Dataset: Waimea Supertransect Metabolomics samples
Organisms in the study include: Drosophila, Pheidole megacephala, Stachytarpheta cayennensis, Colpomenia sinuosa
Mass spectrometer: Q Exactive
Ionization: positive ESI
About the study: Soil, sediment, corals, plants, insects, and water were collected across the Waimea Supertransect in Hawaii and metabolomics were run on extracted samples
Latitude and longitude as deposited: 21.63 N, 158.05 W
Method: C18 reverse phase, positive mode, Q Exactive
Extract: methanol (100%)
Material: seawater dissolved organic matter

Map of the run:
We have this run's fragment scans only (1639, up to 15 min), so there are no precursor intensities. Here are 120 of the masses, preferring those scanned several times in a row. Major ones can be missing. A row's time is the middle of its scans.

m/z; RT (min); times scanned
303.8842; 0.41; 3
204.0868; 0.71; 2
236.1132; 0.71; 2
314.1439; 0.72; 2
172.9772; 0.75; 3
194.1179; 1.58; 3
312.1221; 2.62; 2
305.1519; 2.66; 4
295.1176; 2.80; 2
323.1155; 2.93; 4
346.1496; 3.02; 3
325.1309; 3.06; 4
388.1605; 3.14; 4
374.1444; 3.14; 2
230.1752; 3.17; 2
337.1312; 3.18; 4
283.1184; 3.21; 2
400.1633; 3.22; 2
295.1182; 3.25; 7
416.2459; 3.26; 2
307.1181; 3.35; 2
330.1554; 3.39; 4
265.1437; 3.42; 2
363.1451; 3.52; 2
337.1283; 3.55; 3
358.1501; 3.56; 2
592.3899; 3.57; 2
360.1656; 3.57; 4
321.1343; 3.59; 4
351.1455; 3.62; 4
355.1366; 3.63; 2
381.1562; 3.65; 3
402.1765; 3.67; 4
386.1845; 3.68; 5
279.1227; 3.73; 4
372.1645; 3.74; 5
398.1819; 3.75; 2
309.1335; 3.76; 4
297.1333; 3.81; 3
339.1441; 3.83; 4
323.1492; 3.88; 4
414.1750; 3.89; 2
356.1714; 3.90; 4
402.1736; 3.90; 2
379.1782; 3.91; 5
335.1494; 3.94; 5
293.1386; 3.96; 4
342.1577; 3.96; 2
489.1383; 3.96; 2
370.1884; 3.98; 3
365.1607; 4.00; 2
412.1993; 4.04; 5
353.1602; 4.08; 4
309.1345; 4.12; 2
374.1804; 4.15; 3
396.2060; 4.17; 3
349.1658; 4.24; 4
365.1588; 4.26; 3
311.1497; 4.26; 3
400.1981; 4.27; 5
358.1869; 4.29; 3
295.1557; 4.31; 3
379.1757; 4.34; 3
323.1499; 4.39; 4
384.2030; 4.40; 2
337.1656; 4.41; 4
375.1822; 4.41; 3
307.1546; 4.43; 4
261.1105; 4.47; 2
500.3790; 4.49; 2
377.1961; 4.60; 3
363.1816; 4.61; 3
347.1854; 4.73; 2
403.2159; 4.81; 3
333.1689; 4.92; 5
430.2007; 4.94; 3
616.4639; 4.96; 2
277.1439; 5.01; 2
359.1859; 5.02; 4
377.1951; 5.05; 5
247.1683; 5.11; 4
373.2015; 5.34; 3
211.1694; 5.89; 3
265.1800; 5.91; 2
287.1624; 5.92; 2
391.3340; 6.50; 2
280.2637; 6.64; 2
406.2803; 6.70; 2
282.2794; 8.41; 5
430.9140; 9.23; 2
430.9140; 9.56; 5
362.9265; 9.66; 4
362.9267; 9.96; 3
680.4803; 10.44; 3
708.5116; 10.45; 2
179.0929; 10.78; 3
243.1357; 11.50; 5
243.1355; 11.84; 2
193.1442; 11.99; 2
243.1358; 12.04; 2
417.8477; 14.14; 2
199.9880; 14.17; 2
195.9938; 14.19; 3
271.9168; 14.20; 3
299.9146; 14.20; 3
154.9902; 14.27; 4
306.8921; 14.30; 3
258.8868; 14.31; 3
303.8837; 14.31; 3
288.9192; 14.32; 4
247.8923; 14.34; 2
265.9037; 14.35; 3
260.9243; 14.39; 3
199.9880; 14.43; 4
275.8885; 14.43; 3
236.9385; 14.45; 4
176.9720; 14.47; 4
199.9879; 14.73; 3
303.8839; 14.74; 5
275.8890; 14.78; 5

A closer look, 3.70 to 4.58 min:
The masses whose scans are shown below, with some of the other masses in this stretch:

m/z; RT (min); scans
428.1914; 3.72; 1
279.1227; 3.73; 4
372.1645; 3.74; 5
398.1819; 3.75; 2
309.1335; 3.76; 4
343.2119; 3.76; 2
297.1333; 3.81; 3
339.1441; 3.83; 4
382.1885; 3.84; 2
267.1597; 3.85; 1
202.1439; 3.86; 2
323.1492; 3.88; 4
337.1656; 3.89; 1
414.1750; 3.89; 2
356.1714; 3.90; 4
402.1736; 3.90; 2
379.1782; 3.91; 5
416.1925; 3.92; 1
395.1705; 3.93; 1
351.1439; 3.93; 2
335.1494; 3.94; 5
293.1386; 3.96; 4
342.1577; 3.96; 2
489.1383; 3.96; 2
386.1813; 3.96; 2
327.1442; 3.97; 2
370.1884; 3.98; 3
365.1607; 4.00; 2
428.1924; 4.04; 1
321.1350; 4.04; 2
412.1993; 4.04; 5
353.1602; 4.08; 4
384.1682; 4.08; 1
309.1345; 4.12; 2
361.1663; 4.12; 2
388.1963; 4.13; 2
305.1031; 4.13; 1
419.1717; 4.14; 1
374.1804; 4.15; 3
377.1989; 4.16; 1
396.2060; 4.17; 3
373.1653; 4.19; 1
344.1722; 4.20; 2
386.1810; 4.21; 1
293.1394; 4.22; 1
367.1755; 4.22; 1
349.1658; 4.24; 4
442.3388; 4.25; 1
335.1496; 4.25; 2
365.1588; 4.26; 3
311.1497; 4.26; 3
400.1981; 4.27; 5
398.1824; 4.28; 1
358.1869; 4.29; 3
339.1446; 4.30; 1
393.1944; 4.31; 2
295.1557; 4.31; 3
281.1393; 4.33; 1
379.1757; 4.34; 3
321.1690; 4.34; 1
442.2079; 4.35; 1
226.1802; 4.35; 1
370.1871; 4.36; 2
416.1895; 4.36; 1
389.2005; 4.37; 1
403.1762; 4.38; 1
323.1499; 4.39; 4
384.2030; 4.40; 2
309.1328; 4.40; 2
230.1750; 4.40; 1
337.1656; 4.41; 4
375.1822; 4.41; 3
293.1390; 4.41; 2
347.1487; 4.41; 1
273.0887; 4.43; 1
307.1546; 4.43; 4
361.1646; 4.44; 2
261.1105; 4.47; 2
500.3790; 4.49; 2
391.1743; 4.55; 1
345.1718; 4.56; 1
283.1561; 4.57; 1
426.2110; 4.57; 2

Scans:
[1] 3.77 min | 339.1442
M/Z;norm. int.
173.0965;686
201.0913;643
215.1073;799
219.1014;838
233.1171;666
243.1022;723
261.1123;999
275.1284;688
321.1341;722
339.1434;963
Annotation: Likely formula C17H22O7 ([M+H]+, ion C17H23O7+).
Candidates for C17H22O7 [M+H]+, with the chance of each:
- Oidiodendrolide B, COC1OC(=O)CC2(O)C3(C)CCCC4(C)C(=O)OC(C43)C3OC132, p=0.11
- other, p=0.89
Assigned peaks:
- 339.1434: C17H23O7+ precursor
- 321.1341: C17H21O6+ (H2O lost)
- 275.1284: C16H19O4+ (CH2O2 + H2O lost)
- 261.1123: C15H17O4+ (C2H6O3 lost)
- 243.1022: C15H15O3+
- 233.1171: C14H17O3+
- 215.1073: C14H15O2+
- 201.0913: C13H13O2+
- 173.0965: C12H13O+

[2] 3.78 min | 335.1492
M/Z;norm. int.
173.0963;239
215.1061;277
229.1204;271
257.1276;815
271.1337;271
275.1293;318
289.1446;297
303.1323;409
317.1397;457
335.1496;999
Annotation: Likely formula C18H22O6 ([M+H]+, ion C18H23O6+).
Assigned peaks:
- 335.1496: C18H23O6+ precursor
- 317.1397: C18H21O5+ (H2O lost)
- 289.1446: C17H21O4+ (CH2O2 lost)
- 275.1293: C16H19O4+ (C2H4O2 lost)
- 271.1337: C17H19O3+ (CH2O2 + H2O lost)
- 173.0963: C12H13O+

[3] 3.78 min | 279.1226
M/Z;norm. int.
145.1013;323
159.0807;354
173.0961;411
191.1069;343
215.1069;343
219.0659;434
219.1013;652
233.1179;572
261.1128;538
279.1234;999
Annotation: Ion formula C15H19O5+; adduct and structure open.
Assigned peaks:
- 279.1234: C15H19O5+ precursor
- 261.1128: C15H17O4+ (H2O lost)
- 233.1179: C14H17O3+ (CH2O2 lost)
- 219.0659: C12H11O4+ (C3H8O lost)
- 215.1069: C14H15O2+ (CH2O2 + H2O lost)
- 191.1069: C12H15O2+ (C3H4O3 lost)
- 173.0961: C12H13O+
- 159.0807: C11H11O+
- 145.1013: C11H13+

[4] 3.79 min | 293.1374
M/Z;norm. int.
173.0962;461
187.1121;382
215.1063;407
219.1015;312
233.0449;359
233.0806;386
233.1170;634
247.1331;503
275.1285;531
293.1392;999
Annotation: Ion formula C16H21O5+; adduct and structure open.
Assigned peaks:
- 293.1392: C16H21O5+ precursor
- 275.1285: C16H19O4+ (H2O lost)
- 247.1331: C15H19O3+ (CH2O2 lost)
- 219.1015: C13H15O3+ (C3H6O2 lost)
- 187.1121: C13H15O+
- 173.0962: C12H13O+

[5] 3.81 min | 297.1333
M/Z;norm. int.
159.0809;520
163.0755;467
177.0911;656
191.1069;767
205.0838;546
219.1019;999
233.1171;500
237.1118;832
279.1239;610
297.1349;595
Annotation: Likely formula C15H20O6 ([M+H]+, ion C15H21O6+).
Assigned peaks:
- 297.1349: C15H21O6+ precursor
- 279.1239: C15H19O5+ (H2O lost)
- 233.1171: C14H17O3+ (CH2O2 + H2O lost)
- 219.1019: C13H15O3+ (C2H6O3 lost)
- 191.1069: C12H15O2+
- 177.0911: C11H13O2+
- 163.0755: C10H11O2+
- 159.0809: C11H11O+

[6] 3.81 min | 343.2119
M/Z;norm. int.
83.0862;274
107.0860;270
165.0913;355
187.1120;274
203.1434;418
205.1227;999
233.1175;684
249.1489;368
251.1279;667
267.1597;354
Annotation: Ion formula probably C18H31O6+.
Assigned peaks:
- 267.1597: C15H23O4+ (C3H8O2 lost)
- 249.1489: C15H21O3+
- 187.1120: C13H15O+
- 165.0913: C10H13O2+
- 107.0860: C8H11+
- 83.0862: C6H11+

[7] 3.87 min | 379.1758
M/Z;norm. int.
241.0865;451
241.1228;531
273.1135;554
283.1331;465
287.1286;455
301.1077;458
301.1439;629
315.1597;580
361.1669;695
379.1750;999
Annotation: Likely formula C20H26O7 ([M+H]+, ion C20H27O7+).
Assigned peaks:
- 379.1750: C20H27O7+ precursor
- 361.1669: C20H25O6+ (H2O lost)
- 315.1597: C19H23O4+ (CH2O2 + H2O lost)
- 301.1439: C18H21O4+ (C2H6O3 lost)
- 301.1077: C17H17O5+
- 287.1286: C17H19O4+ (C3H8O3 lost)
- 283.1331: C18H19O3+
- 273.1135: C16H17O4+
- 241.1228: C16H17O2+

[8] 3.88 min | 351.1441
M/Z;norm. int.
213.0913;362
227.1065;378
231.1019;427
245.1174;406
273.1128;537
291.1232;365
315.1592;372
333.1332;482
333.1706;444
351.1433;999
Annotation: Likely formula C18H22O7 ([M+H]+, ion C18H23O7+).
Assigned peaks:
- 351.1433: C18H23O7+ precursor
- 333.1332: C18H21O6+ (H2O lost)
- 291.1232: C16H19O5+ (C2H4O2 lost)
- 273.1128: C16H17O4+ (C2H6O3 lost)
- 245.1174: C15H17O3+
- 231.1019: C14H15O3+
- 213.0913: C14H13O2+

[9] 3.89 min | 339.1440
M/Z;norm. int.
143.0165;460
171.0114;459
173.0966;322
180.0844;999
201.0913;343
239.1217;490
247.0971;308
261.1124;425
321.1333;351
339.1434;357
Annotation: Likely calcium adduct ion: CaC11H27N2O7+.

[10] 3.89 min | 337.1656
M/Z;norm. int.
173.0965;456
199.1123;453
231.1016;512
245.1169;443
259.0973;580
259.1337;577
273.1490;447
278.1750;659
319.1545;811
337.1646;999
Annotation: Likely formula C18H24O6 ([M+H]+, ion C18H25O6+).
Assigned peaks:
- 337.1646: C18H25O6+ precursor
- 319.1545: C18H23O5+ (H2O lost)
- 273.1490: C17H21O3+ (CH2O2 + H2O lost)
- 259.1337: C16H19O3+ (C2H6O3 lost)
- 259.0973: C15H15O4+
- 231.1016: C14H15O3+
- 199.1123: C14H15O+
- 173.0965: C12H13O+

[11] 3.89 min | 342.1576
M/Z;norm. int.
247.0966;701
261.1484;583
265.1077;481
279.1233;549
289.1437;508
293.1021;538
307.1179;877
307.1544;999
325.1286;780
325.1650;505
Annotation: No confident match or formula.

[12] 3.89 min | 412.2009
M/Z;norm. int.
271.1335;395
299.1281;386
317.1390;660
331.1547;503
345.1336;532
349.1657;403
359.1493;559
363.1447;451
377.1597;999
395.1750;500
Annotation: Losses from the precursor: NH3 to 395.1750.

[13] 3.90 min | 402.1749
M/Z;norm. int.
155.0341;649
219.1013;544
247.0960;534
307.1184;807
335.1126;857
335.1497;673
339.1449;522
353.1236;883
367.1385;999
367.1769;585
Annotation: Ion formula probably C18H28NO9+. This scan alone may not settle the call.
Assigned peaks:
- 353.1236: C17H21O8+
- 339.1449: C17H23O7+ (CH5NO2 lost)
- 335.1126: C17H19O7+
- 307.1184: C16H19O6+
- 155.0341: C7H7O4+

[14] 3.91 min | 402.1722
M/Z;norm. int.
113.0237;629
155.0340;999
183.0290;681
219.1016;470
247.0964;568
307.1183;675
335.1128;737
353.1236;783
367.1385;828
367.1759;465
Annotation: Low-mass fragments fit 113.0237 C5H5O3+.

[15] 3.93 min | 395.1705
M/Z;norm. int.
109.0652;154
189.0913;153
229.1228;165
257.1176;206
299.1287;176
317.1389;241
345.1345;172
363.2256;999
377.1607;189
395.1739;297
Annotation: Likely formula C20H26O8 ([M+H]+, ion C20H27O8+).
Assigned peaks:
- 395.1739: C20H27O8+ precursor
- 377.1607: C20H25O7+ (H2O lost)
- 345.1345: C19H21O6+
- 317.1389: C18H21O5+ (C2H6O3 lost)
- 299.1287: C18H19O4+
- 257.1176: C16H17O3+
- 229.1228: C15H17O2+
- 189.0913: C12H13O2+
- 109.0652: C7H9O+

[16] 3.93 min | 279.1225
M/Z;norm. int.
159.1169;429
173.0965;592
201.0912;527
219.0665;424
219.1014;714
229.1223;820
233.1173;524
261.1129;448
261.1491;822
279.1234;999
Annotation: Comes out with scan 5, and the two masses fit one molecule, C15H20O6, as [M+H]+ there and [M+H-H2O]+ here. So this ion is probably C15H19O5+.
Assigned peaks:
- 279.1234: C15H19O5+ precursor
- 261.1129: C15H17O4+ (H2O lost)
- 233.1173: C14H17O3+ (CH2O2 lost)
- 219.0665: C12H11O4+ (C3H8O lost)
- 201.0912: C13H13O2+ (C2H6O3 lost)
- 173.0965: C12H13O+
- 159.1169: C12H15+

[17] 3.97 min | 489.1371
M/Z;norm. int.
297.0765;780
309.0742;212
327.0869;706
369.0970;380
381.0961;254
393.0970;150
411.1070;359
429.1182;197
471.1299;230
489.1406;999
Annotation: Likely formula C24H24O11 ([M+H]+, ion C24H25O11+). Likely class: Flavonoids. This scan alone may not settle the call.
Candidates for C24H24O11 [M+H]+, with the chance of each:
- COc1ccc(-c2cc(=O)c3c(O)cc(O)c(C4OC(CO)C(O)C(O)C4OC(C)=O)c3o2)cc1 (in silico), p=0.12
- other, p=0.88
Assigned peaks:
- 489.1406: C24H25O11+ precursor
- 471.1299: C24H23O10+ (H2O lost)
- 429.1182: C22H21O9+ (C2H4O2 lost)
- 393.0970: C22H17O7+
- 369.0970: C20H17O7+
- 327.0869: C18H15O6+
- 297.0765: C17H13O5+

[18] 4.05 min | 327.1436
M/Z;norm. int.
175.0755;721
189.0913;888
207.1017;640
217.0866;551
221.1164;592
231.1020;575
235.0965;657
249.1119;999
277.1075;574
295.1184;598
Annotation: Likely formula C16H22O7 ([M+H]+, ion C16H23O7+).
Assigned peaks:
- 295.1184: C15H19O6+ (CH4O lost)
- 277.1075: C15H17O5+
- 235.0965: C13H15O4+ (C3H8O3 lost)
- 231.1020: C14H15O3+
- 217.0866: C13H13O3+
- 207.1017: C12H15O3+
- 189.0913: C12H13O2+
- 175.0755: C11H11O2+

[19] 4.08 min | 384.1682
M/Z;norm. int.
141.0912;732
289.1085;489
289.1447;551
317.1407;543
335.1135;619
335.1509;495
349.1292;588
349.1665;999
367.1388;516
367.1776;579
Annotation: No confident match or formula.

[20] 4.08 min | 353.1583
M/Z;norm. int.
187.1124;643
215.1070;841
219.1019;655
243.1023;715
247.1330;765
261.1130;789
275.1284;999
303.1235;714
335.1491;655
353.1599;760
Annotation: Likely formula C18H24O7 ([M+H]+, ion C18H25O7+).
Assigned peaks:
- 353.1599: C18H25O7+ precursor
- 335.1491: C18H23O6+ (H2O lost)
- 303.1235: C17H19O5+
- 275.1284: C16H19O4+ (C2H6O3 lost)
- 261.1130: C15H17O4+ (C3H8O3 lost)
- 247.1330: C15H19O3+
- 243.1023: C15H15O3+
- 219.1019: C13H15O3+
- 215.1070: C14H15O2+
- 187.1124: C13H15O+

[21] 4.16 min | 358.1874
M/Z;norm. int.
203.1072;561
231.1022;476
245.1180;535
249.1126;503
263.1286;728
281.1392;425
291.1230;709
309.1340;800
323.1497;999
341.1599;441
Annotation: Likely formula C17H24O7 ([M+NH4]+, ion C17H28NO7+). Likely class: Prenol lipids.
Assigned peaks:
- 341.1599: C17H25O7+ (NH3 lost)
- 323.1497: C17H23O6+ (H2O + NH3 lost)
- 309.1340: C16H21O6+
- 291.1230: C16H19O5+
- 281.1392: C15H21O5+ (C2H7NO2 lost)
- 263.1286: C15H19O4+
- 249.1126: C14H17O4+
- 245.1180: C15H17O3+
- 231.1022: C14H15O3+

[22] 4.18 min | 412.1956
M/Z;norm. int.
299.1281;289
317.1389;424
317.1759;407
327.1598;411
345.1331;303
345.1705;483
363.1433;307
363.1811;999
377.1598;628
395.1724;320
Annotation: Likely formula C20H26O8 ([M+NH4]+, ion C20H30NO8+).
Assigned peaks:
- 395.1724: C20H27O8+ (NH3 lost)
- 377.1598: C20H25O7+ (H2O + NH3 lost)
- 345.1331: C19H21O6+
- 317.1759: C19H25O4+ (CH5NO4 lost)
- 317.1389: C18H21O5+
- 299.1281: C18H19O4+

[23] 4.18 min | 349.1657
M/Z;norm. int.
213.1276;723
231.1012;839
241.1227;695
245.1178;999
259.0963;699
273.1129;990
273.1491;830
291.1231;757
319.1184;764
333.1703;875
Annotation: Ion formula C19H25O6+; adduct and structure open.
Assigned peaks:
- 319.1184: C17H19O6+ (C2H6 lost)
- 291.1231: C16H19O5+ (C3H6O lost)
- 273.1491: C17H21O3+ (C2H4O3 lost)
- 273.1129: C16H17O4+ (C3H8O2 lost)
- 259.0963: C15H15O4+ (C4H10O2 lost)
- 245.1178: C15H17O3+
- 241.1227: C16H17O2+
- 213.1276: C15H17O+

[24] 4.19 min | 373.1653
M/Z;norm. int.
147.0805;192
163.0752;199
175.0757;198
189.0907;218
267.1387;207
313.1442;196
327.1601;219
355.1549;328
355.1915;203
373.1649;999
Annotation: Ion formula C21H25O6+; adduct and structure open.
Assigned peaks:
- 373.1649: C21H25O6+ precursor
- 355.1549: C21H23O5+ (H2O lost)
- 327.1601: C20H23O4+ (CH2O2 lost)
- 313.1442: C19H21O4+ (C2H4O2 lost)
- 267.1387: C18H19O2+
- 175.0757: C11H11O2+
- 163.0752: C10H11O2+
- 147.0805: C10H11O+

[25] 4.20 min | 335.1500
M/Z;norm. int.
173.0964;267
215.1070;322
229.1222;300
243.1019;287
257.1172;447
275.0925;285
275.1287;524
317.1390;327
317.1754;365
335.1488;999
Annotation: Ion formula C18H23O6+; adduct and structure open.
Assigned peaks:
- 335.1488: C18H23O6+ precursor
- 317.1390: C18H21O5+ (H2O lost)
- 275.1287: C16H19O4+ (C2H4O2 lost)
- 275.0925: C15H15O5+ (C3H8O lost)
- 257.1172: C16H17O3+ (C2H6O3 lost)
- 243.1019: C15H15O3+ (C3H8O3 lost)
- 229.1222: C15H17O2+
- 215.1070: C14H15O2+
- 173.0964: C12H13O+

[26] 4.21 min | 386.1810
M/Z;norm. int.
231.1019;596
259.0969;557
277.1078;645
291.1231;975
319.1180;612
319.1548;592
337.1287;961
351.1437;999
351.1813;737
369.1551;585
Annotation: Likely formula C18H24O8 ([M+NH4]+, ion C18H28NO8+).
Assigned peaks:
- 369.1551: C18H25O8+ (NH3 lost)
- 351.1437: C18H23O7+ (H2O + NH3 lost)
- 337.1287: C17H21O7+
- 319.1180: C17H19O6+
- 291.1231: C16H19O5+
- 277.1078: C15H17O5+
- 259.0969: C15H15O4+

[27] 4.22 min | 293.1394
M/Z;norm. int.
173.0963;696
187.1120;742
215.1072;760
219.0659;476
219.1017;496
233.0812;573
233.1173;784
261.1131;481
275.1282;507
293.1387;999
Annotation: Ion formula C16H21O5+; adduct and structure open.
Assigned peaks:
- 293.1387: C16H21O5+ precursor
- 275.1282: C16H19O4+ (H2O lost)
- 261.1131: C15H17O4+ (CH4O lost)
- 233.1173: C14H17O3+ (C2H4O2 lost)
- 233.0812: C13H13O4+ (C3H8O lost)
- 219.1017: C13H15O3+ (C3H6O2 lost)
- 219.0659: C12H11O4+ (C4H10O lost)
- 215.1072: C14H15O2+ (C2H6O3 lost)
- 187.1120: C13H15O+
- 173.0963: C12H13O+

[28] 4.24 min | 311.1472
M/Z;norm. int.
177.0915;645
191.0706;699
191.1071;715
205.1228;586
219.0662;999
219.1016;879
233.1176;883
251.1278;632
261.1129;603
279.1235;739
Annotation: Likely formula C16H22O6 ([M+H]+, ion C16H23O6+).
Assigned peaks:
- 279.1235: C15H19O5+ (CH4O lost)
- 261.1129: C15H17O4+
- 251.1278: C14H19O4+ (C2H4O2 lost)
- 233.1176: C14H17O3+ (C2H6O3 lost)
- 219.1016: C13H15O3+ (C3H8O3 lost)
- 205.1228: C13H17O2+
- 191.1071: C12H15O2+
- 191.0706: C11H11O3+
- 177.0915: C11H13O2+

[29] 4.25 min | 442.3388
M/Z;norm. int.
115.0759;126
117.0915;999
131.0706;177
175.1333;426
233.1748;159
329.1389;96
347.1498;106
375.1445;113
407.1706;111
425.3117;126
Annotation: Likely PPG (7), CC(O)COC(C)COC(C)COC(C)COC(C)COC(C)COC(C)CO or a close isomer (C21H44O8, [M+NH4]+). Likely class: Organooxygen compounds.
Candidates for C21H44O8 [M+NH4]+, with the chance of each:
- PPG (7), CC(O)COC(C)COC(C)COC(C)COC(C)COC(C)COC(C)CO, p=0.10
- other, p=0.90
Assigned peaks:
- 425.3117: C21H45O8+ (NH3 lost)
- 233.1748: C12H25O4+
- 175.1333: C9H19O3+
- 131.0706: C6H11O3+
- 117.0915: C6H13O2+
- 115.0759: C6H11O2+

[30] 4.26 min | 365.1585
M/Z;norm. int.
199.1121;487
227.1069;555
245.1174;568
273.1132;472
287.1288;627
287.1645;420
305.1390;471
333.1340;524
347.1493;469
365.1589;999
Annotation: Likely formula C19H24O7 ([M+H]+, ion C19H25O7+).
Assigned peaks:
- 365.1589: C19H25O7+ precursor
- 347.1493: C19H23O6+ (H2O lost)
- 333.1340: C18H21O6+ (CH4O lost)
- 305.1390: C17H21O5+ (C2H4O2 lost)
- 287.1645: C18H23O3+ (CH2O4 lost)
- 287.1288: C17H19O4+ (C2H6O3 lost)
- 273.1132: C16H17O4+ (C3H8O3 lost)
- 245.1174: C15H17O3+
- 227.1069: C15H15O2+
- 199.1121: C14H15O+

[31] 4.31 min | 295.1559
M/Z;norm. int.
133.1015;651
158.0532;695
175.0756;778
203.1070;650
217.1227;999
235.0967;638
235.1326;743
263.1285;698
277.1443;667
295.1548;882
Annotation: Ion formula probably C16H23O5+. This scan alone may not settle the call.
Assigned peaks:
- 295.1548: C16H23O5+ precursor
- 277.1443: C16H21O4+ (H2O lost)
- 263.1285: C15H19O4+ (CH4O lost)
- 235.0967: C13H15O4+ (C3H8O lost)
- 217.1227: C14H17O2+ (C2H6O3 lost)
- 203.1070: C13H15O2+ (C3H8O3 lost)
- 175.0756: C11H11O2+
- 133.1015: C10H13+

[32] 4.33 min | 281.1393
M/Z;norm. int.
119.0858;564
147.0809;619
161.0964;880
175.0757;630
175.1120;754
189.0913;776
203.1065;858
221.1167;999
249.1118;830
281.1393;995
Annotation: Ion formula C15H21O5+; adduct and structure open.
Assigned peaks:
- 281.1393: C15H21O5+ precursor
- 203.1065: C13H15O2+ (C2H6O3 lost)
- 189.0913: C12H13O2+ (C3H8O3 lost)
- 175.1120: C12H15O+
- 175.0757: C11H11O2+
- 161.0964: C11H13O+
- 147.0809: C10H11O+
- 119.0858: C9H11+

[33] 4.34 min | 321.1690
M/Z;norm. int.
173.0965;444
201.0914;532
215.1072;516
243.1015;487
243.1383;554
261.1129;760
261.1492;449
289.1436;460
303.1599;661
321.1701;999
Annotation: Ion formula C18H25O5+; adduct and structure open. This scan alone may not settle the call.
Assigned peaks:
- 321.1701: C18H25O5+ precursor
- 303.1599: C18H23O4+ (H2O lost)
- 289.1436: C17H21O4+ (CH4O lost)
- 261.1492: C16H21O3+ (C2H4O2 lost)
- 261.1129: C15H17O4+ (C3H8O lost)
- 243.1383: C16H19O2+ (C2H6O3 lost)
- 243.1015: C15H15O3+
- 215.1072: C14H15O2+
- 201.0914: C13H13O2+
- 173.0965: C12H13O+

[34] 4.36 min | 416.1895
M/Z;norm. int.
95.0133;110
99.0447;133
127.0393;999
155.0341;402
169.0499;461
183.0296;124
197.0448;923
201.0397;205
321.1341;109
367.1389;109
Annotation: Ion formula probably C19H30NO9+. This scan alone may not settle the call.
Assigned peaks:
- 367.1389: C18H23O8+
- 321.1341: C17H21O6+
- 201.0397: C8H9O6+
- 197.0448: C9H9O5+
- 183.0296: C8H7O5+
- 169.0499: C8H9O4+
- 155.0341: C7H7O4+
- 127.0393: C6H7O3+
- 99.0447: C5H7O2+
- 95.0133: C5H3O2+

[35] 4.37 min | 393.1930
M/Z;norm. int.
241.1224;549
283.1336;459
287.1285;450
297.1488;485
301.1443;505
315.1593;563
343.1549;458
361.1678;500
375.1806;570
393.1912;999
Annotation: Ion formula probably C21H29O7+.
Assigned peaks:
- 393.1912: C21H29O7+ precursor
- 375.1806: C21H27O6+ (H2O lost)
- 361.1678: C20H25O6+ (CH4O lost)
- 343.1549: C20H23O5+
- 315.1593: C19H23O4+ (C2H6O3 lost)
- 301.1443: C18H21O4+ (C3H8O3 lost)
- 297.1488: C19H21O3+
- 287.1285: C17H19O4+
- 283.1336: C18H19O3+
- 241.1224: C16H17O2+

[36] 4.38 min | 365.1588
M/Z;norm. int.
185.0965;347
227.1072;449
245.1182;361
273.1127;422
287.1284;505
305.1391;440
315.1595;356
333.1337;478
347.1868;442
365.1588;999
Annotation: Likely formula C19H24O7 ([M+H]+, ion C19H25O7+).
Assigned peaks:
- 365.1588: C19H25O7+ precursor
- 333.1337: C18H21O6+ (CH4O lost)
- 305.1391: C17H21O5+ (C2H4O2 lost)
- 287.1284: C17H19O4+ (C2H6O3 lost)
- 273.1127: C16H17O4+ (C3H8O3 lost)
- 245.1182: C15H17O3+
- 227.1072: C15H15O2+
- 185.0965: C13H13O+

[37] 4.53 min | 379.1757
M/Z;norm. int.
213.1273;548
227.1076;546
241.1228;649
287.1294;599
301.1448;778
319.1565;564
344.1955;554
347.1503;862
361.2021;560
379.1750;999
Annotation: Likely formula C20H26O7 ([M+H]+, ion C20H27O7+).
Assigned peaks:
- 379.1750: C20H27O7+ precursor
- 347.1503: C19H23O6+ (CH4O lost)
- 319.1565: C18H23O5+ (C2H4O2 lost)
- 301.1448: C18H21O4+ (C2H6O3 lost)
- 287.1294: C17H19O4+ (C3H8O3 lost)
- 241.1228: C16H17O2+
- 227.1076: C15H15O2+
- 213.1273: C15H17O+

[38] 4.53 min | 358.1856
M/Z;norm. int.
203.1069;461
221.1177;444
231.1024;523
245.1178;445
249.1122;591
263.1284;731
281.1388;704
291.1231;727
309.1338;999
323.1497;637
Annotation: Likely formula C17H24O7 ([M+NH4]+, ion C17H28NO7+).
Assigned peaks:
- 323.1497: C17H23O6+ (H2O + NH3 lost)
- 309.1338: C16H21O6+
- 291.1231: C16H19O5+
- 281.1388: C15H21O5+ (C2H7NO2 lost)
- 263.1284: C15H19O4+
- 249.1122: C14H17O4+
- 245.1178: C15H17O3+
- 231.1024: C14H15O3+
- 221.1177: C13H17O3+

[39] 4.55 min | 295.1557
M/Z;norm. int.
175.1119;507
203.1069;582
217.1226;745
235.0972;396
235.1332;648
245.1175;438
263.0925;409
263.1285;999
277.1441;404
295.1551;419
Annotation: Likely formula C16H22O5 ([M+H]+, ion C16H23O5+).
Assigned peaks:
- 295.1551: C16H23O5+ precursor
- 277.1441: C16H21O4+ (H2O lost)
- 263.1285: C15H19O4+ (CH4O lost)
- 245.1175: C15H17O3+
- 235.1332: C14H19O3+ (C2H4O2 lost)
- 235.0972: C13H15O4+ (C3H8O lost)
- 217.1226: C14H17O2+ (C2H6O3 lost)
- 203.1069: C13H15O2+ (C3H8O3 lost)
- 175.1119: C12H15O+

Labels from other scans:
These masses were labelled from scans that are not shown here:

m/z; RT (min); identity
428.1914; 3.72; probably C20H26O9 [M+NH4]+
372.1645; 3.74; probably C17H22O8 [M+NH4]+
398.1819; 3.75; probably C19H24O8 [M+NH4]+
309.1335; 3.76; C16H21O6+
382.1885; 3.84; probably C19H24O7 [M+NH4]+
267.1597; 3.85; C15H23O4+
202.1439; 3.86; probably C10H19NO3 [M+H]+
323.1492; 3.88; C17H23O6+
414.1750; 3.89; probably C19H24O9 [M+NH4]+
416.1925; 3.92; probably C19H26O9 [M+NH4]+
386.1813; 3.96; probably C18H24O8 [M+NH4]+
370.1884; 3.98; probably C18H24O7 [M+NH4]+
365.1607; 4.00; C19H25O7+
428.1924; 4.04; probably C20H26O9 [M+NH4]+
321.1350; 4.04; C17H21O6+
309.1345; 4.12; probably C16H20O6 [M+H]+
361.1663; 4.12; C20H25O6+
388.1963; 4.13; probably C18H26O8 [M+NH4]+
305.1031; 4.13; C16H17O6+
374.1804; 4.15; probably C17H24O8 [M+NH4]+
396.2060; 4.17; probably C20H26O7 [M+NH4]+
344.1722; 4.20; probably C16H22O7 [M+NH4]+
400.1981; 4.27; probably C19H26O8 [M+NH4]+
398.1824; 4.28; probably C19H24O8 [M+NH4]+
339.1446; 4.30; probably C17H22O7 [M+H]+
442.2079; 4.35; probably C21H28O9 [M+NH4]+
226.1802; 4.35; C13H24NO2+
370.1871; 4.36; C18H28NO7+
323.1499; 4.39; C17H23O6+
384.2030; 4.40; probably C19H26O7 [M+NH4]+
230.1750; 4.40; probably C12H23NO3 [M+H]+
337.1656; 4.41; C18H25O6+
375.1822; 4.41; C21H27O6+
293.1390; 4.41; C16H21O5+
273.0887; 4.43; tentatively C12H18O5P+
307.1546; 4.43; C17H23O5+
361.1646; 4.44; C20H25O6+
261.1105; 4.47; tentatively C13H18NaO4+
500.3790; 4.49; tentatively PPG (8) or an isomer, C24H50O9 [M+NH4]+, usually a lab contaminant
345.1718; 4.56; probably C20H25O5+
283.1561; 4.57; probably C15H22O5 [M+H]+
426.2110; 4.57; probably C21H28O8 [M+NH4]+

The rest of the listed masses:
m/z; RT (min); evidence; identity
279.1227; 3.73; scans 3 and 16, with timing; probably [M+H-H2O]+ of the molecule that gives 297.1333 (C15H20O6)
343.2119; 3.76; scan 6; tentatively C18H31O6+
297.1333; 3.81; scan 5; probably C15H20O6 [M+H]+
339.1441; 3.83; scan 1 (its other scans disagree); probably C17H22O7 [M+H]+
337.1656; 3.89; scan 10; probably C18H24O6 [M+H]+
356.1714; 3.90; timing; probably [M+NH4]+ of the molecule that gives 339.1441 (C17H22O7)
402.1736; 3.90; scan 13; tentatively C18H28NO9+
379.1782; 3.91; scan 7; probably C20H26O7 [M+H]+
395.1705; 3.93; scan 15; probably C20H26O8 [M+H]+
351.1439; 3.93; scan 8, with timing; probably [M+H-H2O]+ of the molecule that gives 386.1813 (C18H24O8)
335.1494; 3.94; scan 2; probably C18H22O6 [M+H]+
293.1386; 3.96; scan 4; C16H21O5+
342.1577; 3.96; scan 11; unlabelled
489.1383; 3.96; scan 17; probably C24H24O11 [M+H]+
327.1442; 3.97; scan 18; probably C16H22O7 [M+H]+
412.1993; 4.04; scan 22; probably C20H26O8 [M+NH4]+
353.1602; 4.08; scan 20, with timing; probably [M+H-H2O]+ of the molecule that gives 388.1963 (C18H26O8)
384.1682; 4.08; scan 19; unlabelled
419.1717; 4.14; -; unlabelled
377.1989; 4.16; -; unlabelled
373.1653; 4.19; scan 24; C21H25O6+
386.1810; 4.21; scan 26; probably C18H24O8 [M+NH4]+
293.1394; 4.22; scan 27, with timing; probably [M+H-H2O]+ of the molecule that gives 311.1497 (C16H22O6)
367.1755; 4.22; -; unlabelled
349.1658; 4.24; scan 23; C19H25O6+
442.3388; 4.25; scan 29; likely PPG (7) or an isomer, C21H44O8 [M+NH4]+, usually a lab contaminant
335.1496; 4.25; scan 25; C18H23O6+
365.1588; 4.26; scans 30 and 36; probably C19H24O7 [M+H]+
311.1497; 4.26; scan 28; probably C16H22O6 [M+H]+
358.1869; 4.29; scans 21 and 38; probably C17H24O7 [M+NH4]+
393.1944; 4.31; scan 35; tentatively C21H29O7+
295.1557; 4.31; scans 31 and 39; probably C16H22O5 [M+H]+
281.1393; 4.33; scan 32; C15H21O5+
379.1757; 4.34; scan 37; probably C20H26O7 [M+H]+
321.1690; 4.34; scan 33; probably C18H25O5+
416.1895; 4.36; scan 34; tentatively C19H30NO9+
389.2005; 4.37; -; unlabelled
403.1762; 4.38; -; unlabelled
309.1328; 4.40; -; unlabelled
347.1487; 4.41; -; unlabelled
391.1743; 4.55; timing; probably [M+H-H2O]+ of the molecule that gives 426.2110 (C21H28O8)

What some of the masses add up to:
- At 3.81 min, 2 masses probably come from one molecule, C15H20O6: 297.1333 [M+H]+ and 279.1227 [M+H-H2O]+.
- At 3.83 min, 2 masses probably come from one molecule, C17H22O7: 339.1441 [M+H]+ and 356.1714 [M+NH4]+.
- At 3.96 min, 2 masses probably come from one molecule, C18H24O8: 386.1813 [M+NH4]+ and 351.1439 [M+H-H2O]+.
- At 4.13 min, 2 masses probably come from one molecule, C18H26O8: 388.1963 [M+NH4]+ and 353.1602 [M+H-H2O]+.
- At 4.26 min, 2 masses probably come from one molecule, C16H22O6: 311.1497 [M+H]+ and 293.1394 [M+H-H2O]+.
- At 4.57 min, 2 masses probably come from one molecule, C21H28O8: 426.2110 [M+NH4]+ and 391.1743 [M+H-H2O]+.